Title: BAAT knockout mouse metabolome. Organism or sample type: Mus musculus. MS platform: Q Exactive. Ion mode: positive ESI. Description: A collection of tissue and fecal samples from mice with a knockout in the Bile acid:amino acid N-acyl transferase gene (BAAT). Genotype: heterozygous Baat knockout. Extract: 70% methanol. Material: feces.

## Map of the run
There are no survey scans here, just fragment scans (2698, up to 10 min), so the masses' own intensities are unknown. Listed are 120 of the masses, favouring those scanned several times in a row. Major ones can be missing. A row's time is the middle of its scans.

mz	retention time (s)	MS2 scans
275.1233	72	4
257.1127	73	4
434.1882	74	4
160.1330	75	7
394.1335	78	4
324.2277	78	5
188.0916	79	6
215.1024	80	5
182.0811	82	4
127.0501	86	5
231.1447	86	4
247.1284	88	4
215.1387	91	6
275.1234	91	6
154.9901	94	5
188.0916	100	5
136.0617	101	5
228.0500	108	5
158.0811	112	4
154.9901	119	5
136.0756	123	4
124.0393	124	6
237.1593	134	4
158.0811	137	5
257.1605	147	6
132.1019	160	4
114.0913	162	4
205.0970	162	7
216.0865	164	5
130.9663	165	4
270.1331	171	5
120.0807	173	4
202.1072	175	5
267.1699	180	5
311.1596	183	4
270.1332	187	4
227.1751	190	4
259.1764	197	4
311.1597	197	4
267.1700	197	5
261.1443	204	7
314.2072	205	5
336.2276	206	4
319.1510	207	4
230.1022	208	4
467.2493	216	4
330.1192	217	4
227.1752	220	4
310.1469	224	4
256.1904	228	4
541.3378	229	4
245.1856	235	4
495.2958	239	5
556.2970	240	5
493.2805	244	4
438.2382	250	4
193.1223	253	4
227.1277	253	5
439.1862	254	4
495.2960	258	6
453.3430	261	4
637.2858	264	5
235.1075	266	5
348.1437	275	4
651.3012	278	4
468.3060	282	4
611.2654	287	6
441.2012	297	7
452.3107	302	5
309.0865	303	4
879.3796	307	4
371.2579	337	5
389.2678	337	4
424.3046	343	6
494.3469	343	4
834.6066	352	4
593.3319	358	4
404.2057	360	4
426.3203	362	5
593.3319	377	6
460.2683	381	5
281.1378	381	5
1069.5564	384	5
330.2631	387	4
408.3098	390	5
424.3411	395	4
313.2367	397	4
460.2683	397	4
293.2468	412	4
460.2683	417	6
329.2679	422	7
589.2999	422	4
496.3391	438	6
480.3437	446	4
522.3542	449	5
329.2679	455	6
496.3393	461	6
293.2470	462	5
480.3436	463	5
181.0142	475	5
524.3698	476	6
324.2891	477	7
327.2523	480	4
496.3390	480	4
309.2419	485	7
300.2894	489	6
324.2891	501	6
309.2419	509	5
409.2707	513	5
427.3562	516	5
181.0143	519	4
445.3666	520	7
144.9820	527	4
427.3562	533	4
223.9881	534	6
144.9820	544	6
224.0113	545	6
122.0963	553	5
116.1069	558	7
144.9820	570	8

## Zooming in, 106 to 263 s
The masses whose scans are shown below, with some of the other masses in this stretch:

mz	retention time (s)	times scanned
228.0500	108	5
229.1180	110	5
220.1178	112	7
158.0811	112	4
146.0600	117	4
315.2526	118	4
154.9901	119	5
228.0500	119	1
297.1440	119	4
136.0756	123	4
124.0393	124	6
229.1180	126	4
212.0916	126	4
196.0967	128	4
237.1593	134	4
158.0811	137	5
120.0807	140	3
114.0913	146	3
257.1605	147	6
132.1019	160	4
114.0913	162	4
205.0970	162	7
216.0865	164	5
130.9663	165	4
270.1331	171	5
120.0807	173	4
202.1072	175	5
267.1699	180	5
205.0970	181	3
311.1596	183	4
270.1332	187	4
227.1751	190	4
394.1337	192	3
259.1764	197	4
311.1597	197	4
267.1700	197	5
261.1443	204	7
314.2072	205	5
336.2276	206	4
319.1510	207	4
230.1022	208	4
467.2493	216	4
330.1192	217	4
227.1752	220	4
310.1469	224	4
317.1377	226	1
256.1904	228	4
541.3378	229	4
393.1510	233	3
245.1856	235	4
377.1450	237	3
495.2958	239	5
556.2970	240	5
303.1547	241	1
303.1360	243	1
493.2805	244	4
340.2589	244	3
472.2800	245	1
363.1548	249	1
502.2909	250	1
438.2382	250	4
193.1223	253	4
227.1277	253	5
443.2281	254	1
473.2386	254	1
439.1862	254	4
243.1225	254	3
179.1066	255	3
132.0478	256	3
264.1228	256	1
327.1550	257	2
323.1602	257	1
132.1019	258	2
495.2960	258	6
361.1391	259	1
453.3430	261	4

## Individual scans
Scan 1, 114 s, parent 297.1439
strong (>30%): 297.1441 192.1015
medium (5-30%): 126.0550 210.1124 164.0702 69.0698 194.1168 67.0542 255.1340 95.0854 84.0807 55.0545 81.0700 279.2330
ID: C14H21N2O5+; most likely C14H20N2O5 as [M+H]+. No structure assigned. Confidence 0.94. Class: Carboxylic acids and derivatives.
Possible structures for C14H20N2O5 [M+H]+ (probability):
CC(=O)NC(CCCCn1cc(O)c(=O)cc1C)C(=O)O (in silico), p=0.07
CC(=O)NC(CCCCn1ccc(=O)c(O)c1C)C(=O)O (in silico), p=0.05
CC(=O)NC(CCCCNCC(=O)c1ccco1)C(=O)O (in silico), p=0.04
other, p=0.84
Peak assignments:
297.1441: precursor
255.1340: C12H19N2O4+ (loss of C2H2O)
210.1124: C11H16NO3+ (loss of C3H5NO2)
194.1168: C11H16NO2+ (loss of C3H5NO3)
192.1015: C11H14NO2+ (loss of C3H7NO3)
164.0702: C9H10NO2+ (loss of C5H11NO3)
126.0550: C6H8NO2+ (loss of C8H13NO3)
95.0854: C7H11+
84.0807: C5H10N+
81.0700: C6H9+
69.0698: C5H9+
67.0542: C5H7+
55.0545: C4H7+

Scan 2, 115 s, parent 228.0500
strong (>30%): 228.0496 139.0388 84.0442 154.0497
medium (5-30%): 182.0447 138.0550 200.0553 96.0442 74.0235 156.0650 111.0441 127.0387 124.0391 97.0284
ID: The ion is C9H10NO6+. Confidence 0.99. Class: Carboxylic acids and derivatives.
Peak assignments:
228.0496: precursor
200.0553: C8H10NO5+ (loss of CO)
182.0447: C8H8NO4+ (loss of CH2O2)
156.0650: C7H10NO3+ (loss of C2O3)
154.0497: C7H8NO3+ (loss of C2H2O3)
139.0388: C7H7O3+ (loss of C2H3NO3)
138.0550: C7H8NO2+ (loss of C2H2O4)
127.0387: C6H7O3+ (loss of C3H3NO3)
124.0391: C6H6NO2+ (loss of C3H4O4)
111.0441: C6H7O2+ (loss of C3H3NO4)
97.0284: C5H5O2+ (loss of C4H5NO4)
96.0442: C5H6NO+ (loss of C4H4O5)
84.0442: C4H6NO+ (loss of C5H4O5)
74.0235: C2H4NO2+ (loss of C7H6O4)

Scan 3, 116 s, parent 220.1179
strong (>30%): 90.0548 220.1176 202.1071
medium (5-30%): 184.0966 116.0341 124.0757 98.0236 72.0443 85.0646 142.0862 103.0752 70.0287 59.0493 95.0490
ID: pantothenic acid, C9H17NO5, [M+H]+, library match (level 2). SMILES CC(C)(CO)C(O)C(=O)NCCC(=O)O. Compound class: Organooxygen compounds.
Peak assignments:
220.1176: precursor
202.1071: C9H16NO4+ (loss of H2O)
184.0966: C9H14NO3+ (loss of 2 H2O)
142.0862: C7H12NO2+ (loss of C2H6O3)
124.0757: C7H10NO+
116.0341: C4H6NO3+ (loss of C5H12O2)
103.0752: C5H11O2+ (loss of C4H7NO3)
98.0236: C4H4NO2+
95.0490: C6H7O+
90.0548: C3H8NO2+ (loss of C6H10O3)
85.0646: C5H9O+ (loss of C4H9NO4)
72.0443: C3H6NO+ (loss of C6H12O4)
70.0287: C3H4NO+ (loss of C6H14O4)
59.0493: C3H7O+ (loss of C6H11NO4)

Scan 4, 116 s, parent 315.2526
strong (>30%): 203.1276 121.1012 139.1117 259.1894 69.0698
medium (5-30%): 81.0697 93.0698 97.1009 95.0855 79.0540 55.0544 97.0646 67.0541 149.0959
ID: Putatively Dibutyl sebacate (C18H34O4, [M+H]+): CCCCOC(=O)CCCCCCCCC(=O)OCCCC. Belongs to Lipids and lipid-like molecules / Fatty Acyls.
Peak assignments:
259.1894: C14H27O4+ (loss of C4H8)
203.1276: C10H19O4+ (loss of C8H16)
149.0959: C10H13O+
139.1117: C9H15O+ (loss of C9H20O3)
121.1012: C9H13+
97.1009: C7H13+
97.0646: C6H9O+
95.0855: C7H11+
93.0698: C7H9+
81.0697: C6H9+
79.0540: C6H7+
69.0698: C5H9+
67.0541: C5H7+
55.0544: C4H7+

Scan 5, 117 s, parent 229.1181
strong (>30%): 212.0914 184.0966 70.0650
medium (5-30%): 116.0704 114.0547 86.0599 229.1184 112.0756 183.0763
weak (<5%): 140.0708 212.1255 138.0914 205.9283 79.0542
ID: C10H17N2O4+; most likely C10H16N2O4 as [M+H]+. No structure assigned. Confidence 0.98. Class: Carboxylic acids and derivatives.
Possible structures for C10H16N2O4 [M+H]+ (probability):
NC(=O)CCCC(=O)N1CCCC1C(=O)O (in silico), p=0.21
other, p=0.79
Peak assignments:
229.1184: precursor
212.0914: C10H14NO4+ (loss of NH3)
184.0966: C9H14NO3+ (loss of CH3NO)
183.0763: C8H11N2O3+ (loss of C2H6O)
116.0704: C5H10NO2+ (loss of C5H7NO2)
114.0547: C5H8NO2+ (loss of C5H9NO2)
112.0756: C6H10NO+ (loss of C4H7NO3)
86.0599: C4H8NO+ (loss of C6H9NO3)
70.0650: C4H8N+ (loss of C6H9NO4)

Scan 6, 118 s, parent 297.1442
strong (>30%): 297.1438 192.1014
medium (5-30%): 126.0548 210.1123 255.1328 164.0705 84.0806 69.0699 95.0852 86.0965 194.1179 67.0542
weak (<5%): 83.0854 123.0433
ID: C14H21N2O5+; most likely C14H20N2O5 as [M+H]+. No structure assigned. Confidence 0.96. Class: Carboxylic acids and derivatives.
Possible structures for C14H20N2O5 [M+H]+ (probability):
CC(=O)NC(CCCCn1cc(O)c(=O)cc1C)C(=O)O (in silico), p=0.07
CC(=O)NC(CCCCn1ccc(=O)c(O)c1C)C(=O)O (in silico), p=0.05
CC(=O)NC(CCCCNCC(=O)c1ccco1)C(=O)O (in silico), p=0.04
other, p=0.84
Peak assignments:
297.1438: precursor
255.1328: C12H19N2O4+ (loss of C2H2O)
210.1123: C11H16NO3+ (loss of C3H5NO2)
194.1179: C11H16NO2+ (loss of C3H5NO3)
192.1014: C11H14NO2+ (loss of C3H7NO3)
164.0705: C9H10NO2+ (loss of C5H11NO3)
126.0548: C6H8NO2+ (loss of C8H13NO3)
123.0433: C7H7O2+ (loss of C7H14N2O3)
95.0852: C7H11+
86.0965: C5H12N+
84.0806: C5H10N+
83.0854: C6H11+
69.0699: C5H9+
67.0542: C5H7+

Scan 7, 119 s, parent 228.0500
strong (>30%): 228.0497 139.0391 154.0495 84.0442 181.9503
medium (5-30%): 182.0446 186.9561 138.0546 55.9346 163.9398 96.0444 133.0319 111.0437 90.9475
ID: The ion is C9H10NO6+. Confidence 0.98.
Peak assignments:
228.0497: precursor
182.0446: C8H8NO4+ (loss of CH2O2)
154.0495: C7H8NO3+ (loss of C2H2O3)
139.0391: C7H7O3+ (loss of C2H3NO3)
138.0546: C7H8NO2+ (loss of C2H2O4)
111.0437: C6H7O2+ (loss of C3H3NO4)
96.0444: C5H6NO+ (loss of C4H4O5)
84.0442: C4H6NO+ (loss of C5H4O5)

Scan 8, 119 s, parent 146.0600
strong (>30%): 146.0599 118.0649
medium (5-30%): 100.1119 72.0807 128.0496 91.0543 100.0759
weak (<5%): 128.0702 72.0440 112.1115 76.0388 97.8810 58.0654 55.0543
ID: The ion is C9H8NO+. Confidence 0.98.
Peak assignments:
146.0599: precursor
128.0496: C9H6N+ (loss of H2O)
118.0649: C8H8N+ (loss of CO)
91.0543: C7H7+ (loss of C2HNO)

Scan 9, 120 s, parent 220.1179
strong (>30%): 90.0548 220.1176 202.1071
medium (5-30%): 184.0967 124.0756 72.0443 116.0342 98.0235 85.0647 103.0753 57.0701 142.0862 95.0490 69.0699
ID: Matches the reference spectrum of pantothenic acid. Formula C9H17NO5, ion [M+H]+, structure C(O)C(C)(C)C(O)C(=O)NCCC(=O)O. Compound class: Organic oxygen compounds > Organooxygen compounds.
Peak assignments:
220.1176: precursor
202.1071: C9H16NO4+ (loss of H2O)
184.0967: C9H14NO3+ (loss of 2 H2O)
142.0862: C7H12NO2+ (loss of C2H6O3)
124.0756: C7H10NO+
116.0342: C4H6NO3+ (loss of C5H12O2)
103.0753: C5H11O2+ (loss of C4H7NO3)
98.0235: C4H4NO2+
95.0490: C6H7O+
90.0548: C3H8NO2+ (loss of C6H10O3)
85.0647: C5H9O+ (loss of C4H9NO4)
72.0443: C3H6NO+ (loss of C6H12O4)
69.0699: C5H9+ (loss of C4H9NO5)
57.0701: C4H9+ (loss of C5H9NO5)

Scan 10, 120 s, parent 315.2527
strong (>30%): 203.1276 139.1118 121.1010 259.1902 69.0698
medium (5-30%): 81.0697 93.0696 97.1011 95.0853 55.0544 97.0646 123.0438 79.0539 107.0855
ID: Dibutyl sebacate, C18H34O4, [M+H]+, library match (level 2). SMILES CCCCOC(=O)CCCCCCCCC(=O)OCCCC. (Fatty Acyls).
Peak assignments:
259.1902: C14H27O4+ (loss of C4H8)
203.1276: C10H19O4+ (loss of C8H16)
139.1118: C9H15O+ (loss of C9H20O3)
121.1010: C9H13+
107.0855: C8H11+
97.1011: C7H13+
97.0646: C6H9O+
95.0853: C7H11+
93.0696: C7H9+
81.0697: C6H9+
79.0539: C6H7+
69.0698: C5H9+
55.0544: C4H7+

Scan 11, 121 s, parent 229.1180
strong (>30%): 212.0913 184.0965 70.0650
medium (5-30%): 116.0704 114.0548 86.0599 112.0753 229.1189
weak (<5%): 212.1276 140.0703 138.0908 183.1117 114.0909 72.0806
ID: C10H17N2O4+; most likely C10H16N2O4 as [M+H]+. No structure assigned. Confidence 0.99.
Possible structures for C10H16N2O4 [M+H]+ (probability):
NC(=O)CCCC(=O)N1CCCC1C(=O)O (in silico), p=0.21
other, p=0.79
Peak assignments:
229.1189: precursor
212.0913: C10H14NO4+ (loss of NH3)
184.0965: C9H14NO3+ (loss of CH3NO)
140.0703: C7H10NO2+ (loss of C3H7NO2)
116.0704: C5H10NO2+ (loss of C5H7NO2)
114.0548: C5H8NO2+ (loss of C5H9NO2)
112.0753: C6H10NO+ (loss of C4H7NO3)
86.0599: C4H8NO+ (loss of C6H9NO3)
70.0650: C4H8N+ (loss of C6H9NO4)

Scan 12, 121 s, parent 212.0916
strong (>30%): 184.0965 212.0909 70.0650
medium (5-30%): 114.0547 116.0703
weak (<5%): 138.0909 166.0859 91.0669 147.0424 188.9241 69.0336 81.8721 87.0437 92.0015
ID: The ion is C10H14NO4+. Confidence 0.99. Class: Carboxylic acids and derivatives.
Peak assignments:
212.0909: precursor
184.0965: C9H14NO3+ (loss of CO)
116.0703: C5H10NO2+ (loss of C5H4O2)
114.0547: C5H8NO2+ (loss of C5H6O2)
70.0650: C4H8N+ (loss of C6H6O4)

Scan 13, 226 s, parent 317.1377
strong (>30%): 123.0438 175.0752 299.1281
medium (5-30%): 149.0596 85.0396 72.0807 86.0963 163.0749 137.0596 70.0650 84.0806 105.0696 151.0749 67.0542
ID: Neutral losses: H2O to 299.1281. Fragments with one fitting formula: 137.0596 C8H9O2+, 123.0438 C7H7O2+, 105.0696 C8H9+, 86.0963 C5H12N+, 85.0396 C3H5N2O+, 84.0806 C5H10N+, 72.0807 C4H10N+, 70.0650 C4H8N+, 67.0542 C5H7+.

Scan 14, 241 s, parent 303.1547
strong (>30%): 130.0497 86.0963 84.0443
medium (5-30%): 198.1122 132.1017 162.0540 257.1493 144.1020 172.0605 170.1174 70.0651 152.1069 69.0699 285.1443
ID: C13H23N2O6+; most likely C13H22N2O6 as [M+H]+. No structure assigned. Confidence 0.97. Class: Carboxylic acids and derivatives.
Possible structures for C13H22N2O6 [M+H]+ (probability):
CC(=O)NC(CCC(=O)NC(CC(C)C)C(=O)O)C(=O)O (in silico), p=0.19
other, p=0.81
Peak assignments:
285.1443: C13H21N2O5+ (loss of H2O)
257.1493: C12H21N2O4+ (loss of CH2O2)
198.1122: C10H16NO3+ (loss of C3H7NO3)
172.0605: C7H10NO4+ (loss of C6H13NO2)
170.1174: C9H16NO2+ (loss of C4H7NO4)
162.0540: C9H8NO2+
152.1069: C9H14NO+ (loss of C4H9NO5)
144.1020: C7H14NO2+ (loss of C6H9NO4)
132.1017: C6H14NO2+ (loss of C7H9NO4)
130.0497: C5H8NO3+ (loss of C8H15NO3)
86.0963: C5H12N+
84.0443: C4H6NO+
70.0651: C4H8N+
69.0699: C5H9+

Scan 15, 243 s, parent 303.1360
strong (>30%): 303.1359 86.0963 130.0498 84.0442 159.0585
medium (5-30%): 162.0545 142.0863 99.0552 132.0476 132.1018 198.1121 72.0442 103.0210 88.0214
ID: Tentative composition C13H23N2O4S+. This scan alone may not settle the call. Confidence 0.84.
Peak assignments:
303.1359: precursor
198.1121: C10H16NO3+ (loss of C3H7NOS)
162.0545: C9H8NO2+
159.0585: C6H11N2OS+ (loss of C7H12O3)
142.0863: C7H12NO2+ (loss of C6H11NO2S)
132.1018: C6H14NO2+ (loss of C7H9NO2S)
132.0476: C5H10NOS+ (loss of C8H13NO3)
130.0498: C5H8NO3+ (loss of C8H15NOS)
103.0210: C4H7OS+
99.0552: C4H7N2O+
88.0214: C3H6NS+
86.0963: C5H12N+
84.0442: C4H6NO+
72.0442: C3H6NO+

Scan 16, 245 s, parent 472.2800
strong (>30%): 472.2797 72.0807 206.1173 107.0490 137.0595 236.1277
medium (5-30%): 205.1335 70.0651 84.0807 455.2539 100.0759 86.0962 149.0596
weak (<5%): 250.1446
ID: C26H38N3O5+; most likely C26H37N3O5 as [M+H]+. No structure assigned. Confidence 0.92.
Possible structures for C26H37N3O5 [M+H]+ (probability):
COc1cc(CCC(=O)NCCCN(CCCCN)C(=O)CCc2ccc(O)cc2)ccc1O (in silico), p=0.12
COc1cc(CCC(=O)N(CCCCN)CCCNC(=O)CCc2ccc(O)cc2)ccc1O (in silico), p=0.05
other, p=0.83
Peak assignments:
472.2797: precursor
455.2539: C26H35N2O5+ (loss of NH3)
236.1277: C13H18NO3+
206.1173: C12H16NO2+
205.1335: C12H17N2O+
149.0596: C9H9O2+
137.0595: C8H9O2+
107.0490: C7H7O+
100.0759: C5H10NO+
86.0962: C5H12N+
84.0807: C5H10N+
72.0807: C4H10N+
70.0651: C4H8N+

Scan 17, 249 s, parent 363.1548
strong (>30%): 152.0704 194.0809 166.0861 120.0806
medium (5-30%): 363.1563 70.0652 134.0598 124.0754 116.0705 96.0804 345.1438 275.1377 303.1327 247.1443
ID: C18H23N2O6+; most likely C18H22N2O6 as [M+H]+. No structure assigned. Confidence 0.81.
Peak assignments:
363.1563: precursor
345.1438: C18H21N2O5+ (loss of H2O)
303.1327: C16H19N2O4+ (loss of C2H4O2)
275.1377: C15H19N2O3+ (loss of C3H4O3)
247.1443: C14H19N2O2+ (loss of C4H4O4)
194.0809: C10H12NO3+ (loss of C8H11NO3)
166.0861: C9H12NO2+ (loss of C9H11NO4)
152.0704: C8H10NO2+
134.0598: C8H8NO+
124.0754: C7H10NO+
120.0806: C8H10N+
116.0705: C5H10NO2+
96.0804: C6H10N+
70.0652: C4H8N+

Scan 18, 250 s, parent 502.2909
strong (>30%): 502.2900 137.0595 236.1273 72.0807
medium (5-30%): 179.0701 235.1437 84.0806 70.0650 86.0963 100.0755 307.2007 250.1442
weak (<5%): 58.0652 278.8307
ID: C27H40N3O6+; most likely C27H39N3O6 as [M+H]+. No structure assigned. Confidence 0.97. Class: Phenols.
Possible structures for C27H39N3O6 [M+H]+ (probability):
COc1cc(CCC(=O)NCCCCNCCCNC(=O)CCc2ccc(O)c(OC)c2)ccc1O (in silico), p=0.16
COc1ccc(CCC(=O)NCCCCNCCCNC(=O)CCc2ccc(OC)c(O)c2)cc1O (in silico), p=0.03
other, p=0.81
Peak assignments:
502.2900: precursor
307.2007: C17H27N2O3+ (loss of C10H13NO3)
250.1442: C14H20NO3+
236.1273: C13H18NO3+
235.1437: C13H19N2O2+
179.0701: C10H11O3+
137.0595: C8H9O2+
100.0755: C5H10NO+
86.0963: C5H12N+
84.0806: C5H10N+
72.0807: C4H10N+
70.0650: C4H8N+
58.0652: C3H8N+

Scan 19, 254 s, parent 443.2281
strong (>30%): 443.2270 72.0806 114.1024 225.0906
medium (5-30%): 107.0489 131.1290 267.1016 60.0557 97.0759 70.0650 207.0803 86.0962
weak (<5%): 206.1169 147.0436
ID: C23H31N4O5+; most likely C23H30N4O5 as [M+H]+. No structure assigned. Confidence 0.96.
Peak assignments:
443.2270: precursor
267.1016: C17H15O3+ (loss of C6H16N4O2)
225.0906: C15H13O2+
207.0803: C15H11O+
206.1169: C12H16NO2+
147.0436: C9H7O2+
131.1290: C5H15N4+
114.1024: C5H12N3+
107.0489: C7H7O+
97.0759: C5H9N2+
86.0962: C5H12N+
72.0806: C4H10N+
70.0650: C4H8N+

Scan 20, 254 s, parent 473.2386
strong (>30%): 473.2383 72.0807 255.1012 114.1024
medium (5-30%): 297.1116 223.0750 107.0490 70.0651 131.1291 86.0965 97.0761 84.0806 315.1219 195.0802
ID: The ion is C24H33N4O6+. This ion alone may not settle the call. Confidence 0.93.
Peak assignments:
473.2383: precursor
315.1219: C18H19O5+ (loss of C6H14N4O)
297.1116: C18H17O4+ (loss of C6H16N4O2)
255.1012: C16H15O3+
223.0750: C15H11O2+
195.0802: C14H11O+
131.1291: C5H15N4+
114.1024: C5H12N3+
107.0490: C7H7O+
97.0761: C5H9N2+
86.0965: C5H12N+
84.0806: C5H10N+
72.0807: C4H10N+
70.0651: C4H8N+

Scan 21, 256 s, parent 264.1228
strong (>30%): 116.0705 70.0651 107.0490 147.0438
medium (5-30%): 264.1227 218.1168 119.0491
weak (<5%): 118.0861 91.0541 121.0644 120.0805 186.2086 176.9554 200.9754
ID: The ion is C14H18NO4+. Confidence 1.00. Class: Carboxylic acids and derivatives.
Peak assignments:
264.1227: precursor
218.1168: C13H16NO2+ (loss of CH2O2)
147.0438: C9H7O2+ (loss of C5H11NO2)
119.0491: C8H7O+ (loss of C6H11NO3)
118.0861: C5H12NO2+ (loss of C9H6O2)
116.0705: C5H10NO2+ (loss of C9H8O2)
107.0490: C7H7O+ (loss of C7H11NO3)
70.0651: C4H8N+ (loss of C10H10O4)

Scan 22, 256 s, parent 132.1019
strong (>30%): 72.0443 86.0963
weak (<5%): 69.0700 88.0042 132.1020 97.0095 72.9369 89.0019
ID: Tentatively Leucine, CC(C)CC(N)C(=O)O or a related isomer (C6H13NO2, [M+H]+). Confidence 0.68. Class: Carboxylic acids and derivatives.
Peak assignments:
132.1020: precursor
86.0963: C5H12N+ (loss of CH2O2)
72.0443: C3H6NO+ (loss of C3H8O)

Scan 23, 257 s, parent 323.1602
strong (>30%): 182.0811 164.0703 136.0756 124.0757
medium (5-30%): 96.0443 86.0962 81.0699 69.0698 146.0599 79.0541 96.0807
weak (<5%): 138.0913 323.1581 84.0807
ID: Formula candidates: C16H23N2O5+, score 0.29. Fragments with one fitting formula: 136.0756 C8H10NO+, 124.0757 C7H10NO+, 96.0807 C6H10N+, 96.0443 C5H6NO+, 86.0962 C5H12N+, 81.0699 C6H9+, 79.0541 C6H7+, 69.0698 C5H9+.

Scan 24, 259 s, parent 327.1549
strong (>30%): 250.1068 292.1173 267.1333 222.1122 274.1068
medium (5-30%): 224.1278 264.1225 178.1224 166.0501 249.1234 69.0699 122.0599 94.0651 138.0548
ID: C15H23N2O6+; most likely C15H22N2O6 as [M+H]+. No structure assigned. Confidence 0.86.
Peak assignments:
292.1173: C15H18NO5+ (loss of H2O + NH3)
274.1068: C15H16NO4+ (loss of 2 H2O + NH3)
267.1333: C13H19N2O4+ (loss of C2H4O2)
264.1225: C14H18NO4+ (loss of CH5NO2)
250.1068: C13H16NO4+ (loss of C2H7NO2)
249.1234: C13H17N2O3+ (loss of C2H6O3)
224.1278: C12H18NO3+ (loss of C3H5NO3)
222.1122: C12H16NO3+ (loss of C3H7NO3)
178.1224: C11H16NO+ (loss of C4H7NO5)
166.0501: C8H8NO3+ (loss of C7H15NO3)
138.0548: C7H8NO2+ (loss of C8H15NO4)
122.0599: C7H8NO+
94.0651: C6H8N+
69.0699: C5H9+

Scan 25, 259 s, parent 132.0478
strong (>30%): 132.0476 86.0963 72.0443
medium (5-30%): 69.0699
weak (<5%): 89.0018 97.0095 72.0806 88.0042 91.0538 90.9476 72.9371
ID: Fragments with one fitting formula: 72.0443 C3H6NO+, 69.0699 C5H9+.

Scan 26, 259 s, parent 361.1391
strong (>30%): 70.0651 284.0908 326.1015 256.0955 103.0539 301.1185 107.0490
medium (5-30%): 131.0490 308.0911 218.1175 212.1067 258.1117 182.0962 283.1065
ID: Tentative composition C18H21N2O6+. This scan alone may not settle the call. Confidence 0.70.
Peak assignments:
326.1015: C18H16NO5+ (loss of H2O + NH3)
308.0911: C18H14NO4+ (loss of 2 H2O + NH3)
301.1185: C16H17N2O4+ (loss of C2H4O2)
284.0908: C16H14NO4+ (loss of C2H7NO2)
283.1065: C16H15N2O3+ (loss of C2H6O3)
258.1117: C15H16NO3+ (loss of C3H5NO3)
256.0955: C15H14NO3+ (loss of C3H7NO3)
218.1175: C13H16NO2+ (loss of C5H5NO4)
212.1067: C14H14NO+ (loss of C4H7NO5)
182.0962: C13H12N+ (loss of C5H9NO6)
131.0490: C9H7O+
107.0490: C7H7O+
103.0539: C8H7+
70.0651: C4H8N+

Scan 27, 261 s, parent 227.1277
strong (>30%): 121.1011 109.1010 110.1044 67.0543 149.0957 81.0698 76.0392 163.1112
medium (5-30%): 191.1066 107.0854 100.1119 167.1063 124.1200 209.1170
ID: C12H19O4+; most likely C12H18O4 as [M+H]+. No structure assigned. Confidence 0.77.
Peak assignments:
209.1170: C12H17O3+ (loss of H2O)
191.1066: C12H15O2+ (loss of 2 H2O)
167.1063: C10H15O2+ (loss of C2H4O2)
163.1112: C11H15O+ (loss of CH2O2 + H2O)
149.0957: C10H13O+ (loss of C2H6O3)
121.1011: C9H13+ (loss of C3H6O4)
109.1010: C8H13+ (loss of C4H6O4)
107.0854: C8H11+ (loss of C4H8O4)
81.0698: C6H9+ (loss of C6H10O4)
67.0543: C5H7+ (loss of C7H12O4)

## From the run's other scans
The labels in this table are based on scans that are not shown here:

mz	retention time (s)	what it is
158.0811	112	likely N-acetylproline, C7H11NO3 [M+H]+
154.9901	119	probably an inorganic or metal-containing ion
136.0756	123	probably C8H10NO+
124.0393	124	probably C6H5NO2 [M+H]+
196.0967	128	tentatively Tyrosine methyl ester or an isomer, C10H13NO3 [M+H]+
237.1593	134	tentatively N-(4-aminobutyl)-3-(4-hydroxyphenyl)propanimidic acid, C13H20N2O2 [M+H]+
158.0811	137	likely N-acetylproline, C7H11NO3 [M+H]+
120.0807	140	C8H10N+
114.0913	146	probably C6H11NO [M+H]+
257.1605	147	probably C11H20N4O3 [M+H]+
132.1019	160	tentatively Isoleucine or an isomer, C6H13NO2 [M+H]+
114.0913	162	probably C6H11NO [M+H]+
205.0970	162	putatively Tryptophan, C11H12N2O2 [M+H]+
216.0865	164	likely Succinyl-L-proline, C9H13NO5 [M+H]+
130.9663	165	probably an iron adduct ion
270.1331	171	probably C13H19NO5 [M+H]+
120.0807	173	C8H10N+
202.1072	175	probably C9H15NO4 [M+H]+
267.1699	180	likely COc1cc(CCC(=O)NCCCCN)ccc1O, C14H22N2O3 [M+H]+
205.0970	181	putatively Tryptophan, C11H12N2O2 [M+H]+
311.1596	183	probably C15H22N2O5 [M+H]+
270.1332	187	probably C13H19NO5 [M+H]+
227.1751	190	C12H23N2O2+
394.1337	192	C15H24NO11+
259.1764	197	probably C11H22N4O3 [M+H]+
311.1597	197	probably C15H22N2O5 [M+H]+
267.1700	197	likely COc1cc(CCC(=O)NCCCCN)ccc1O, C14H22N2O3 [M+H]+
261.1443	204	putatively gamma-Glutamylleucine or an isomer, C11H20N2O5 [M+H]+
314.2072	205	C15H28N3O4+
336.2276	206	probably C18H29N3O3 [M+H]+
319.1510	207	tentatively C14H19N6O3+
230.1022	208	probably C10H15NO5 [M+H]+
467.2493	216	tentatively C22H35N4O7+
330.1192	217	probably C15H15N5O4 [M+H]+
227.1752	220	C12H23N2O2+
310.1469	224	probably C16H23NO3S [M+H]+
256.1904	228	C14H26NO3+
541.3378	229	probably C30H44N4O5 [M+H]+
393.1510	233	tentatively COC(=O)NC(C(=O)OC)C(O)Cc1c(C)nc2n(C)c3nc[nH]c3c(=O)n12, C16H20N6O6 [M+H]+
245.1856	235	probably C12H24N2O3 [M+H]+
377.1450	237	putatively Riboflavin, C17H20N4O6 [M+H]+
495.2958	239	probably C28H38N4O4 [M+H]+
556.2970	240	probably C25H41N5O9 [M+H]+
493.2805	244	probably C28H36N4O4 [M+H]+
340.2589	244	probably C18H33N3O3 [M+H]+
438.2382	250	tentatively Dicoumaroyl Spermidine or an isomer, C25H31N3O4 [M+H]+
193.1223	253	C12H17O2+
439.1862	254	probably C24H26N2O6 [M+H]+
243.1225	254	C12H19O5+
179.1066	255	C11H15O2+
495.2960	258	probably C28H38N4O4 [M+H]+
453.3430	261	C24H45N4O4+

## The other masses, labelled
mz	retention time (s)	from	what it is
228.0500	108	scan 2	C9H10NO6+
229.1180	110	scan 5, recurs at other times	probably C10H16N2O4 [M+H]+ (perhaps background, or a peak's tail)
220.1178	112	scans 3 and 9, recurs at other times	putatively pantothenic acid, C9H17NO5 [M+H]+ (perhaps background, or a peak's tail)
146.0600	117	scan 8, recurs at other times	C9H8NO+ (perhaps background, or a peak's tail)
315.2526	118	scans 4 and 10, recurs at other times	putatively Dibutyl sebacate, C18H34O4 [M+H]+, usually a lab contaminant (perhaps background, or a peak's tail)
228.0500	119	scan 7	C9H10NO6+
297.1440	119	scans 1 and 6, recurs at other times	probably C14H20N2O5 [M+H]+ (perhaps background, or a peak's tail)
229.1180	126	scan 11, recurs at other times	probably C10H16N2O4 [M+H]+ (perhaps background, or a peak's tail)
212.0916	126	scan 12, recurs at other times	C10H14NO4+ (perhaps background, or a peak's tail)
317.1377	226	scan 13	unlabelled
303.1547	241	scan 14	probably C13H22N2O6 [M+H]+
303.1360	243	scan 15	tentatively C13H23N2O4S+
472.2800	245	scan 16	probably C26H37N3O5 [M+H]+
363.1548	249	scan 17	probably C18H22N2O6 [M+H]+
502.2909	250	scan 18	probably C27H39N3O6 [M+H]+
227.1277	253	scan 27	probably C12H18O4 [M+H]+
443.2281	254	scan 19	probably C23H30N4O5 [M+H]+
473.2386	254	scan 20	probably C24H33N4O6+
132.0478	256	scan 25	unlabelled
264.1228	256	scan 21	C14H18NO4+
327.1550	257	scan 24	probably C15H22N2O6 [M+H]+
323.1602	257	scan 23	unlabelled
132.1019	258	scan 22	tentatively Leucine or an isomer, C6H13NO2 [M+H]+
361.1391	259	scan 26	tentatively C18H21N2O6+